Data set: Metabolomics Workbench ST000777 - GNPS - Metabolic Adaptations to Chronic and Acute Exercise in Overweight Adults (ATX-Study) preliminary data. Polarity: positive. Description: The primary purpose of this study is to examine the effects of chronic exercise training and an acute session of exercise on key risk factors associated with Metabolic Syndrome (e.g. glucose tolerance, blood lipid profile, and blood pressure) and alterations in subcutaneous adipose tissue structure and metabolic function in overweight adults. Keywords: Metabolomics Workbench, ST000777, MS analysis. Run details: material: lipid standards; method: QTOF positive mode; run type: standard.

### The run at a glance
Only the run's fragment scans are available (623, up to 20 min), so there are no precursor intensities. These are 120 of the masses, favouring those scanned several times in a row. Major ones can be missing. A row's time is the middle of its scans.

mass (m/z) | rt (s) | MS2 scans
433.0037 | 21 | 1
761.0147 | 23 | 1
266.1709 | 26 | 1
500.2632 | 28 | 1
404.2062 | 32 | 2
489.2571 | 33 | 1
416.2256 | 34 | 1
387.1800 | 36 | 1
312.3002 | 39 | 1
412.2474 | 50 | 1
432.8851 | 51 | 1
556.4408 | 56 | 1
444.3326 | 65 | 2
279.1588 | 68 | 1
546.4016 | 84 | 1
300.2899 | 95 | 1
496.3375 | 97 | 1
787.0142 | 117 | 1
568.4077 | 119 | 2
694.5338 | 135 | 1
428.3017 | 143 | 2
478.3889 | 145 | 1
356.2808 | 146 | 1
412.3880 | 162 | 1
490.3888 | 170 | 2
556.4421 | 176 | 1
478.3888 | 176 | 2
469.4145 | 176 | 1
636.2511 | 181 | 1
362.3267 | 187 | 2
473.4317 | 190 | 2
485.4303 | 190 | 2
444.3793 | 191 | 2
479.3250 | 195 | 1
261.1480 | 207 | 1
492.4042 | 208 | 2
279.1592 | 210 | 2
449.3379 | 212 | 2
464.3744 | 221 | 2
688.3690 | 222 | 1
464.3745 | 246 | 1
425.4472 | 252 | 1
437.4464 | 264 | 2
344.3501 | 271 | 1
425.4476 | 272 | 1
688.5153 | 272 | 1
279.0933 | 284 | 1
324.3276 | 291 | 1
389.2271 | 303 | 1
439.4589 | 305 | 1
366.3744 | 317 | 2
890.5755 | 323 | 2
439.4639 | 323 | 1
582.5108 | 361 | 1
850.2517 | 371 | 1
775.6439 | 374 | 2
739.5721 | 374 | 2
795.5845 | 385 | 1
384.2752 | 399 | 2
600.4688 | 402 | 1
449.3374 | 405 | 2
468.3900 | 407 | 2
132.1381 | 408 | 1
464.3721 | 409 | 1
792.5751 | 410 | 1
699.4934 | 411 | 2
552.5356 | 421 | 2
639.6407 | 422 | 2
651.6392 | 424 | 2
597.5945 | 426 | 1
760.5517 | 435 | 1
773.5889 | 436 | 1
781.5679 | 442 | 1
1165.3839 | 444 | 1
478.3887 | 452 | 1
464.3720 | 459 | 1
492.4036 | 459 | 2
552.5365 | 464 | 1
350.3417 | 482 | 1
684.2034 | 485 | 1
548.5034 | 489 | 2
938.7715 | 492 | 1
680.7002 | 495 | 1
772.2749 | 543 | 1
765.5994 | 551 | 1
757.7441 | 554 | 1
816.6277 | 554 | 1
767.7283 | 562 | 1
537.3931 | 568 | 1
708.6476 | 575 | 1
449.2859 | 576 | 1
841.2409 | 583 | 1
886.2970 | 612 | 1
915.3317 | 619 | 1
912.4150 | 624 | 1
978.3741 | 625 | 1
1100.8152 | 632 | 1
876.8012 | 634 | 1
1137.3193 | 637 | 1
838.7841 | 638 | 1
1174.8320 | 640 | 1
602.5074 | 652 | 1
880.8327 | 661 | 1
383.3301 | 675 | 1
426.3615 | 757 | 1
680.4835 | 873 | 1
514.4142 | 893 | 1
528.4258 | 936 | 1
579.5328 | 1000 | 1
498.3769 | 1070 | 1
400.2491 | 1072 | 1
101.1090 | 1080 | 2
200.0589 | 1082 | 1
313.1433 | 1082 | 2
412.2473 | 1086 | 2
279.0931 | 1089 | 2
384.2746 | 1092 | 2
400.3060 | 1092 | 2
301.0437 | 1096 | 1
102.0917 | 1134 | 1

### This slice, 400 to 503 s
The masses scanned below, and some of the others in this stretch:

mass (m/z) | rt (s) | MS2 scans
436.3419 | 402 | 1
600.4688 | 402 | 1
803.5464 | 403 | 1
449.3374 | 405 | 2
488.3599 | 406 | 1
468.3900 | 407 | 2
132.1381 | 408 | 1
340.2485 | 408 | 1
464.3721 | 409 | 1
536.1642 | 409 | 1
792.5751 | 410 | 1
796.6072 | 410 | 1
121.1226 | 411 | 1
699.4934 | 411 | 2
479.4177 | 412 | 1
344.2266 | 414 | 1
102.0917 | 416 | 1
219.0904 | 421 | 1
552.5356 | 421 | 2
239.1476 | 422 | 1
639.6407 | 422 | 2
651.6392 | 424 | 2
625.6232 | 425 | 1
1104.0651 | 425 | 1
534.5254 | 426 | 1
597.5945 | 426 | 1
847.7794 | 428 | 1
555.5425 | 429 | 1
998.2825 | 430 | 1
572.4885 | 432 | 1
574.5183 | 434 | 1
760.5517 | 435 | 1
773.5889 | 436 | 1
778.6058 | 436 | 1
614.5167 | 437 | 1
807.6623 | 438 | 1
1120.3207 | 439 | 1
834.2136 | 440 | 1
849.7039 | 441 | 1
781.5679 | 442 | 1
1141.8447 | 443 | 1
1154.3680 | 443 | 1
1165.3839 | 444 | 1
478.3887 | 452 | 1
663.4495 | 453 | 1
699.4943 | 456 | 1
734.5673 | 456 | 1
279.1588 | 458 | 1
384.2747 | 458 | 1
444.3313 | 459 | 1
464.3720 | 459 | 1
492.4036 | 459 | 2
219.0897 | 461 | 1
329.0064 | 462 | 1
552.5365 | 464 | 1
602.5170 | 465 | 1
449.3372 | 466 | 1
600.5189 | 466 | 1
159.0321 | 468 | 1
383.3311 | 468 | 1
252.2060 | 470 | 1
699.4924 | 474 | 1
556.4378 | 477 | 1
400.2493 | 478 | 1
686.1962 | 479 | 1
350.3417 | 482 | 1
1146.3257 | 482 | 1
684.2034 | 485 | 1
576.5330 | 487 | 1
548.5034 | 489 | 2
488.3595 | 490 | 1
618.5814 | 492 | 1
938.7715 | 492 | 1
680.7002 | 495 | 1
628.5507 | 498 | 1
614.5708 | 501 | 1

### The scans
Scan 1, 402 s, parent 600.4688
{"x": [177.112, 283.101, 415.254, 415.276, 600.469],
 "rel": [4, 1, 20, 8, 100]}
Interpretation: Likely Polidocanol, CCCCCCCCCCCCOCCOCCOCCOCCOCCOCCOCCOCCOCCO or a close isomer (C30H62O10, [M+NH4]+). (p = 0.86). Likely class: Organooxygen compounds.
Assigned peaks:
- 600.469 C30H66NO10+ precursor
- 415.254 C18H39O10+
- 283.101 C10H19O9+
- 177.112 C8H17O4+

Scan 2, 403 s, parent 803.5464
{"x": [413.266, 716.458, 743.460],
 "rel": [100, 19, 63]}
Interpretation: Best ion formula, uncertain: C48H76NaO8+. This scan alone may not settle the call. (p = 0.85).
Assigned peaks:
- 716.458 C43H65NaO7+•

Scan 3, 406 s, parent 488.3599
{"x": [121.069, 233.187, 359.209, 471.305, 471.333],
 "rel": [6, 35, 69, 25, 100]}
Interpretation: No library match. Ranked ion formulas (unconfirmed): C30H47N3NaO+ 0.14. Precursor loses NH3 to 471.333.

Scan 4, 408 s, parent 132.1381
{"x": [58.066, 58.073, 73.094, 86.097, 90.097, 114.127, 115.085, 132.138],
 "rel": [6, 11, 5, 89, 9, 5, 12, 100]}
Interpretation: C7H18NO+; most likely C7H17NO as [M+H]+. No structure assigned. (p = 0.90). Likely class: Organonitrogen compounds.
Assigned peaks:
- 132.138 C7H18NO+ precursor
- 114.127 C7H16N+ (H2O lost)
- 86.097 C5H12N+ (C2H6O lost)
- 58.066 C3H8N+ (C4H10O lost)

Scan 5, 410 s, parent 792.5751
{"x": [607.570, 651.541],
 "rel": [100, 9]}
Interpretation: The ion is C42H83NO10P+. (p = 0.93).
Assigned peaks:
- 607.570 C39H75O4+

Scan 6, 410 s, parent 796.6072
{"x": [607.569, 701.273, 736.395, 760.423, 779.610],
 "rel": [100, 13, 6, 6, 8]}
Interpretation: PG 36:0, C42H83O10P, [M+NH4]+; phosphatidylglycerol (or its isomer BMP) by its class-specific fragments.
Assigned peaks:
- 607.569 C39H75O4+

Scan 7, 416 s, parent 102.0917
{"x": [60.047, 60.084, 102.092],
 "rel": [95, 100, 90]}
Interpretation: Best ion formula, uncertain: C5H12NO+.

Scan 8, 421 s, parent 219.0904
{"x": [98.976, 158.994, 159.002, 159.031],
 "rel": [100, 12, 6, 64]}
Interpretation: Reads as metal adduct ion. (p = 0.71)

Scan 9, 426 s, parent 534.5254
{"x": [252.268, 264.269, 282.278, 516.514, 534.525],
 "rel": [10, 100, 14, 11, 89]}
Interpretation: The ion is C35H68NO2+. (p = 1.00).
Assigned peaks:
- 534.525 C35H68NO2+ precursor
- 516.514 C35H66NO+ (H2O lost)
- 282.278 C18H36NO+
- 264.269 C18H34N+
- 252.268 C17H34N+

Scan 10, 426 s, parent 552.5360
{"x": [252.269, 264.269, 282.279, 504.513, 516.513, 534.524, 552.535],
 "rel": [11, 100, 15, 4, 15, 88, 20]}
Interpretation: Cer 18:1;O2/17:0, C35H69NO3, [M+H]+; ceramide by its class-specific fragments. Double-bond positions are not determined.
Assigned peaks:
- 552.535 C35H70NO3+ precursor
- 534.524 C35H68NO2+ (H2O lost)
- 516.513 C35H66NO+ (2 H2O lost)
- 504.513 C34H66NO+ (CH4O2 lost)
- 282.279 C18H36NO+
- 264.269 C18H34N+
- 252.269 C17H34N+

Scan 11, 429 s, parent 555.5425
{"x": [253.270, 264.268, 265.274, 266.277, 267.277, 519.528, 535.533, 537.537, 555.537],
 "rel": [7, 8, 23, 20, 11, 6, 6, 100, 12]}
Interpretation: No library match. Ranked ion formulas (unconfirmed): C34H71N2O3+ 0.19.

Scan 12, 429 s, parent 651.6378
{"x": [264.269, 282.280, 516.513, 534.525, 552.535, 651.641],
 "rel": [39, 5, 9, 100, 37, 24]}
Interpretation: [M+NH4]+ of Cer 41:2;O2, C41H79NO3. (p = 0.91).
Assigned peaks:
- 651.641 C41H83N2O3+ precursor
- 552.535 C35H70NO3+ (C6H13N lost)
- 534.525 C35H68NO2+
- 282.280 C18H36NO+
- 264.269 C18H34N+

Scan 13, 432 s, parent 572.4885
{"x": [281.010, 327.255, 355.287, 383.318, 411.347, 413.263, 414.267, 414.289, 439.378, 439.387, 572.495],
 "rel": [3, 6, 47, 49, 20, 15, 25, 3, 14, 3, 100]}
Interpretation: triacylglycerol; TG 30:0; C33H62O6; [M+NH4]+.
Assigned peaks:
- 572.495 C33H66NO6+ precursor
- 439.378 C27H51O4+
- 411.347 C25H47O4+
- 383.318 C23H43O4+
- 327.255 C19H35O4+

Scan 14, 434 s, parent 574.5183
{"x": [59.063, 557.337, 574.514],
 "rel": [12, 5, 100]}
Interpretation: Best ion formula, uncertain: C35H69NNaO3+. This ion alone may not settle the call.

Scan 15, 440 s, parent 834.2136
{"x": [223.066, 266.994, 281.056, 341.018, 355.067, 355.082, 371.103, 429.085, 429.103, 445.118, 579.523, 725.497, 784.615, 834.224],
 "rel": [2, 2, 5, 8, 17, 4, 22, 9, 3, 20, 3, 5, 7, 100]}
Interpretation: Reads as siloxane background ion. (p = 0.95)

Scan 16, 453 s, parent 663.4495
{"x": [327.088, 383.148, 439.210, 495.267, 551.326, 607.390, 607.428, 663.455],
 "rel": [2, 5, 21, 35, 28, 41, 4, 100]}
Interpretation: Neutral formula C42H63O4P ([M+H]+); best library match Tris(2,4-di-tert-butylphenyl)phosphate, SMILES c1c(C(C)(C)C)ccc(OP(=O)(Oc2ccc(C(C)(C)C)cc2C(C)(C)C)Oc2ccc(C(C)(C)C)cc2C(C)(C)C)c1C(C)(C)C. Compound class: Organic phosphoric acids and derivatives.
Assigned peaks:
- 663.455 C42H64O4P+ precursor
- 607.390 C38H56O4P+ (C4H8 lost)
- 551.326 C34H48O4P+
- 495.267 C30H40O4P+

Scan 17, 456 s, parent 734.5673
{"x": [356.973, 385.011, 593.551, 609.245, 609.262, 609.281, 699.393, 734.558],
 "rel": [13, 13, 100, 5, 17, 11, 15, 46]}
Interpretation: [M+H]+ of PE 35:0, C40H80NO8P (rule-based lipid annotation).
Assigned peaks:
- 593.551 C38H73O4+

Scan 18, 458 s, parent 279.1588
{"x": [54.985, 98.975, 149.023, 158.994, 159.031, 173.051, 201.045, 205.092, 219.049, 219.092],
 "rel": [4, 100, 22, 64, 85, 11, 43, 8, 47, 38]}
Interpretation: Likely calcium adduct ion: CaC10H27N2O4+. (p = 0.73)

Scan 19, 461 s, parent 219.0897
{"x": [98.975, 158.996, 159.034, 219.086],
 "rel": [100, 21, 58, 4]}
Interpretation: Reads as metal adduct ion. (p = 0.71)

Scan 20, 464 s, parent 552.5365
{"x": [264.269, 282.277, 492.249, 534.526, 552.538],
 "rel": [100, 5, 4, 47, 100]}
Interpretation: [M+H]+ of Cer 18:1;O2/17:0, C35H69NO3 (rule-based lipid annotation). Double-bond positions are not determined.
Assigned peaks:
- 552.538 C35H70NO3+ precursor
- 534.526 C35H68NO2+ (H2O lost)
- 264.269 C18H34N+

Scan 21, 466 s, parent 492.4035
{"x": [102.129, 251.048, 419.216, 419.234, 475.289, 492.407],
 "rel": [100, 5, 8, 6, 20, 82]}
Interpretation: Best ion formula, uncertain: C30H54NO4+. This scan alone may not settle the call. (p = 0.75)

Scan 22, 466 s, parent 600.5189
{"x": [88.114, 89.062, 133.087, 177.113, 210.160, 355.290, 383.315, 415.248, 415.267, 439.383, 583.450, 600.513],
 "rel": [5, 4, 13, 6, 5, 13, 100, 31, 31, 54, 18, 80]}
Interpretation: Lipid: TG 32:0 (C35H66O6, [M+NH4]+).
Assigned peaks:
- 383.315 C23H43O4+

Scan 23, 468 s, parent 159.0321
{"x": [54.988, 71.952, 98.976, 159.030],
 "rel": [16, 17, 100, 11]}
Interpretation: Reads as inorganic or metal-containing ion. (p = 0.80)

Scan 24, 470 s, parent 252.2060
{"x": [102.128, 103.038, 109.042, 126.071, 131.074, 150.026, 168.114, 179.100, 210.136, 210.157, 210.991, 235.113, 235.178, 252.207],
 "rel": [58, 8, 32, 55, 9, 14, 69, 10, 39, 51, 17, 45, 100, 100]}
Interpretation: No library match. No confident formula. Precursor loses NH3 to 235.178. Low-mass fragments fit 102.128 C6H16N+.

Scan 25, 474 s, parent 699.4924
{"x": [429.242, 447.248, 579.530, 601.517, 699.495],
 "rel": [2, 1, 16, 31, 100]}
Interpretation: C37H73NaO8P+; most likely C37H73O8P as [M+Na]+. No structure assigned. (p = 0.99). Likely class: Glycerophospholipids.
Assigned peaks:
- 699.495 C37H73NaO8P+ precursor
- 601.517 C37H70NaO4+ (H3PO4 lost)
- 579.530 C35H72NaO4+
- 447.248 C20H41NaO7P+

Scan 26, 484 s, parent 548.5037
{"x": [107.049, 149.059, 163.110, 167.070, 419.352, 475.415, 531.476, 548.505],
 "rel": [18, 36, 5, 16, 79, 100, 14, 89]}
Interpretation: [M+NH4]+ of C35H62O3; a weak lead is Irganox 1076, CCCCCCCCCCCCCCCCCCOC(=O)CCc1cc(C(C)(C)C)c(O)c(C(C)(C)C)c1 or something close to it. (p = 0.58). Likely class: Fatty Acyls.
Assigned peaks:
- 548.505 C35H66NO3+ precursor
- 531.476 C35H63O3+ (NH3 lost)
- 475.415 C31H55O3+ (C4H11N lost)
- 419.352 C27H47O3+
- 167.070 C9H11O3+
- 149.059 C9H9O2+
- 107.049 C7H7O+

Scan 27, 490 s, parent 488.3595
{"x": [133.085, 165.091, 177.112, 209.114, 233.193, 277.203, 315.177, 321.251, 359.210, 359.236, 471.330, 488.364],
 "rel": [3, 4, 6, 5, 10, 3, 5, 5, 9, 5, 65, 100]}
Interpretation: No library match. Ranked ion formulas (unconfirmed): C26H50NO7+ 0.70. The first would be C26H46O7 as [M+NH4]+. If C26H50NO7+: assigned product ions: 471.330 C26H47O7+, 277.203 C14H29O5+, 165.091 C10H13O2+.

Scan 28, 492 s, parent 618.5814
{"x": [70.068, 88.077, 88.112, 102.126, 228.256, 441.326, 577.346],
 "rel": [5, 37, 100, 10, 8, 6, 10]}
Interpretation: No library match. Ranked ion formulas (unconfirmed): C40H76NO3+ 0.69. The first would be C40H75NO3 as [M+H]+. If C40H76NO3+: assigned ions: 88.112 C5H14N+, 88.077 C4H10NO+.

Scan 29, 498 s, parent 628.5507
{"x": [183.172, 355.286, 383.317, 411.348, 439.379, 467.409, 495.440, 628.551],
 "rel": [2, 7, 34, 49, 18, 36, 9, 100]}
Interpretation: [M+NH4]+ of TG 34:0, C37H70O6 (rule-based lipid annotation). Sum composition; the individual chains are not resolved.
Assigned peaks:
- 628.551 C37H74NO6+ precursor
- 495.440 C31H59O4+
- 467.409 C29H55O4+
- 439.379 C27H51O4+
- 411.348 C25H47O4+
- 383.317 C23H43O4+
- 355.286 C21H39O4+

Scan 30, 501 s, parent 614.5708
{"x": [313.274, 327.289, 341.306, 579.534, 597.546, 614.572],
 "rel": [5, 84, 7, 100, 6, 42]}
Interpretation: diacylglycerol; DG 17:0_17:0; C37H72O5; [M+NH4]+.
Assigned peaks:
- 614.572 C37H76NO5+ precursor
- 597.546 C37H73O5+ (NH3 lost)
- 579.534 C37H71O4+ (H2O + NH3 lost)
- 341.306 C21H41O3+
- 327.289 C20H39O3+
- 313.274 C19H37O3+

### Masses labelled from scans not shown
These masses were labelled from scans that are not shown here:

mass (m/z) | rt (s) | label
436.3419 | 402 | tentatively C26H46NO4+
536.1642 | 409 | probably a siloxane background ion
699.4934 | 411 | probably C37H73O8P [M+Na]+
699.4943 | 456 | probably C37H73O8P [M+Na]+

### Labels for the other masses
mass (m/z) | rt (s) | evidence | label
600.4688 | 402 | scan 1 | likely Polidocanol or an isomer, C30H62O10 [M+NH4]+, usually a lab contaminant
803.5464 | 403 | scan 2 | tentatively C48H76NaO8+
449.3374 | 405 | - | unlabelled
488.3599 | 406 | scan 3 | unlabelled
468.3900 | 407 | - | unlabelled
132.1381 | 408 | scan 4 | probably C7H17NO [M+H]+
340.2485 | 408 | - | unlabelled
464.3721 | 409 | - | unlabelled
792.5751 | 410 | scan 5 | C42H83NO10P+
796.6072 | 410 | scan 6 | PG 36:0 or its isomer BMP, C42H83O10P [M+NH4]+
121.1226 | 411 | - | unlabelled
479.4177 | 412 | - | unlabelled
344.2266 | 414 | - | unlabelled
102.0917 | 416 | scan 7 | tentatively C5H12NO+
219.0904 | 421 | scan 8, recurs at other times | probably a metal adduct ion (perhaps background, or a peak's tail)
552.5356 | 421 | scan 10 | Cer 18:1;O2/17:0, C35H69NO3 [M+H]+
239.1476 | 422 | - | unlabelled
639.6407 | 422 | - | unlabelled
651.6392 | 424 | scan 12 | Cer 41:2;O2, C41H79NO3 [M+NH4]+
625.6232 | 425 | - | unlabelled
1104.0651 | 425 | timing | probably [2M+H]+ of the molecule that gives 552.5356 (Cer 18:1;O2/17:0)
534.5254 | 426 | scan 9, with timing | probably [M+H-H2O]+ of the molecule that gives 552.5356 (Cer 18:1;O2/17:0)
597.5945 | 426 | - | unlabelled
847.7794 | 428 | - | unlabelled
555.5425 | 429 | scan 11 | unlabelled
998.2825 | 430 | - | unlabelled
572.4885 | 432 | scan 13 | TG 30:0, C33H62O6 [M+NH4]+
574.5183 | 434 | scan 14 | tentatively C35H69NNaO3+
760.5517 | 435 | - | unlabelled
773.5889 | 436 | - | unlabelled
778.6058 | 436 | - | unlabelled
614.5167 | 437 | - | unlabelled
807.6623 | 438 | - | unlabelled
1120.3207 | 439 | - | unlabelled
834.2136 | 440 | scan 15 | probably a siloxane background ion
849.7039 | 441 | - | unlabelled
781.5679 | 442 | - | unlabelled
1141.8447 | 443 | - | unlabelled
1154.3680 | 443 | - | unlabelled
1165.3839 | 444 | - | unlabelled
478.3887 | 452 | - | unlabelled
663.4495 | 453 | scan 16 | putatively Tris(2,4-di-tert-butylphenyl)phosphate, C42H63O4P [M+H]+, usually a lab contaminant
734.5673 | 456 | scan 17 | PE 35:0, C40H80NO8P [M+H]+
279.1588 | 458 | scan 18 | probably a calcium adduct ion
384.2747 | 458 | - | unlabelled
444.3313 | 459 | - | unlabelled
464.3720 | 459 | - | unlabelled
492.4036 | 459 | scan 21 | tentatively C30H54NO4+
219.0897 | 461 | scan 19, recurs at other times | probably a metal adduct ion (perhaps background, or a peak's tail)
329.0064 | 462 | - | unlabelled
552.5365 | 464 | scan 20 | Cer 18:1;O2/17:0, C35H69NO3 [M+H]+
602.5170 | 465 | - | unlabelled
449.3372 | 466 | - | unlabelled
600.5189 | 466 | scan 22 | TG 32:0, C35H66O6 [M+NH4]+
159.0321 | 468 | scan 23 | probably an inorganic or metal-containing ion
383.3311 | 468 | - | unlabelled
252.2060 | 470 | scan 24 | unlabelled
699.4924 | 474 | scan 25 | probably C37H73O8P [M+Na]+
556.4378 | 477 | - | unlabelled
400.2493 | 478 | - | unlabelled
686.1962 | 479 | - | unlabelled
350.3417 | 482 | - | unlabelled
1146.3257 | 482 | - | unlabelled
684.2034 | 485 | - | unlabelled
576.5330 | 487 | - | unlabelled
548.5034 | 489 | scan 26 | tentatively Irganox 1076 or an isomer, C35H62O3 [M+NH4]+, usually a lab contaminant
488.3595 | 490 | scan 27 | unlabelled
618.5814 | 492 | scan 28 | unlabelled
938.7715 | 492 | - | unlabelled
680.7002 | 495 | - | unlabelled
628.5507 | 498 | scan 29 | TG 34:0, C37H70O6 [M+NH4]+
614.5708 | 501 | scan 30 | DG 17:0_17:0, C37H72O5 [M+NH4]+

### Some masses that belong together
- At 421 s, 3 masses probably come from one molecule, Cer 18:1;O2/17:0 (C35H69NO3): 552.5356 [M+H]+, 534.5254 [M+H-H2O]+ and 1104.0651 [2M+H]+.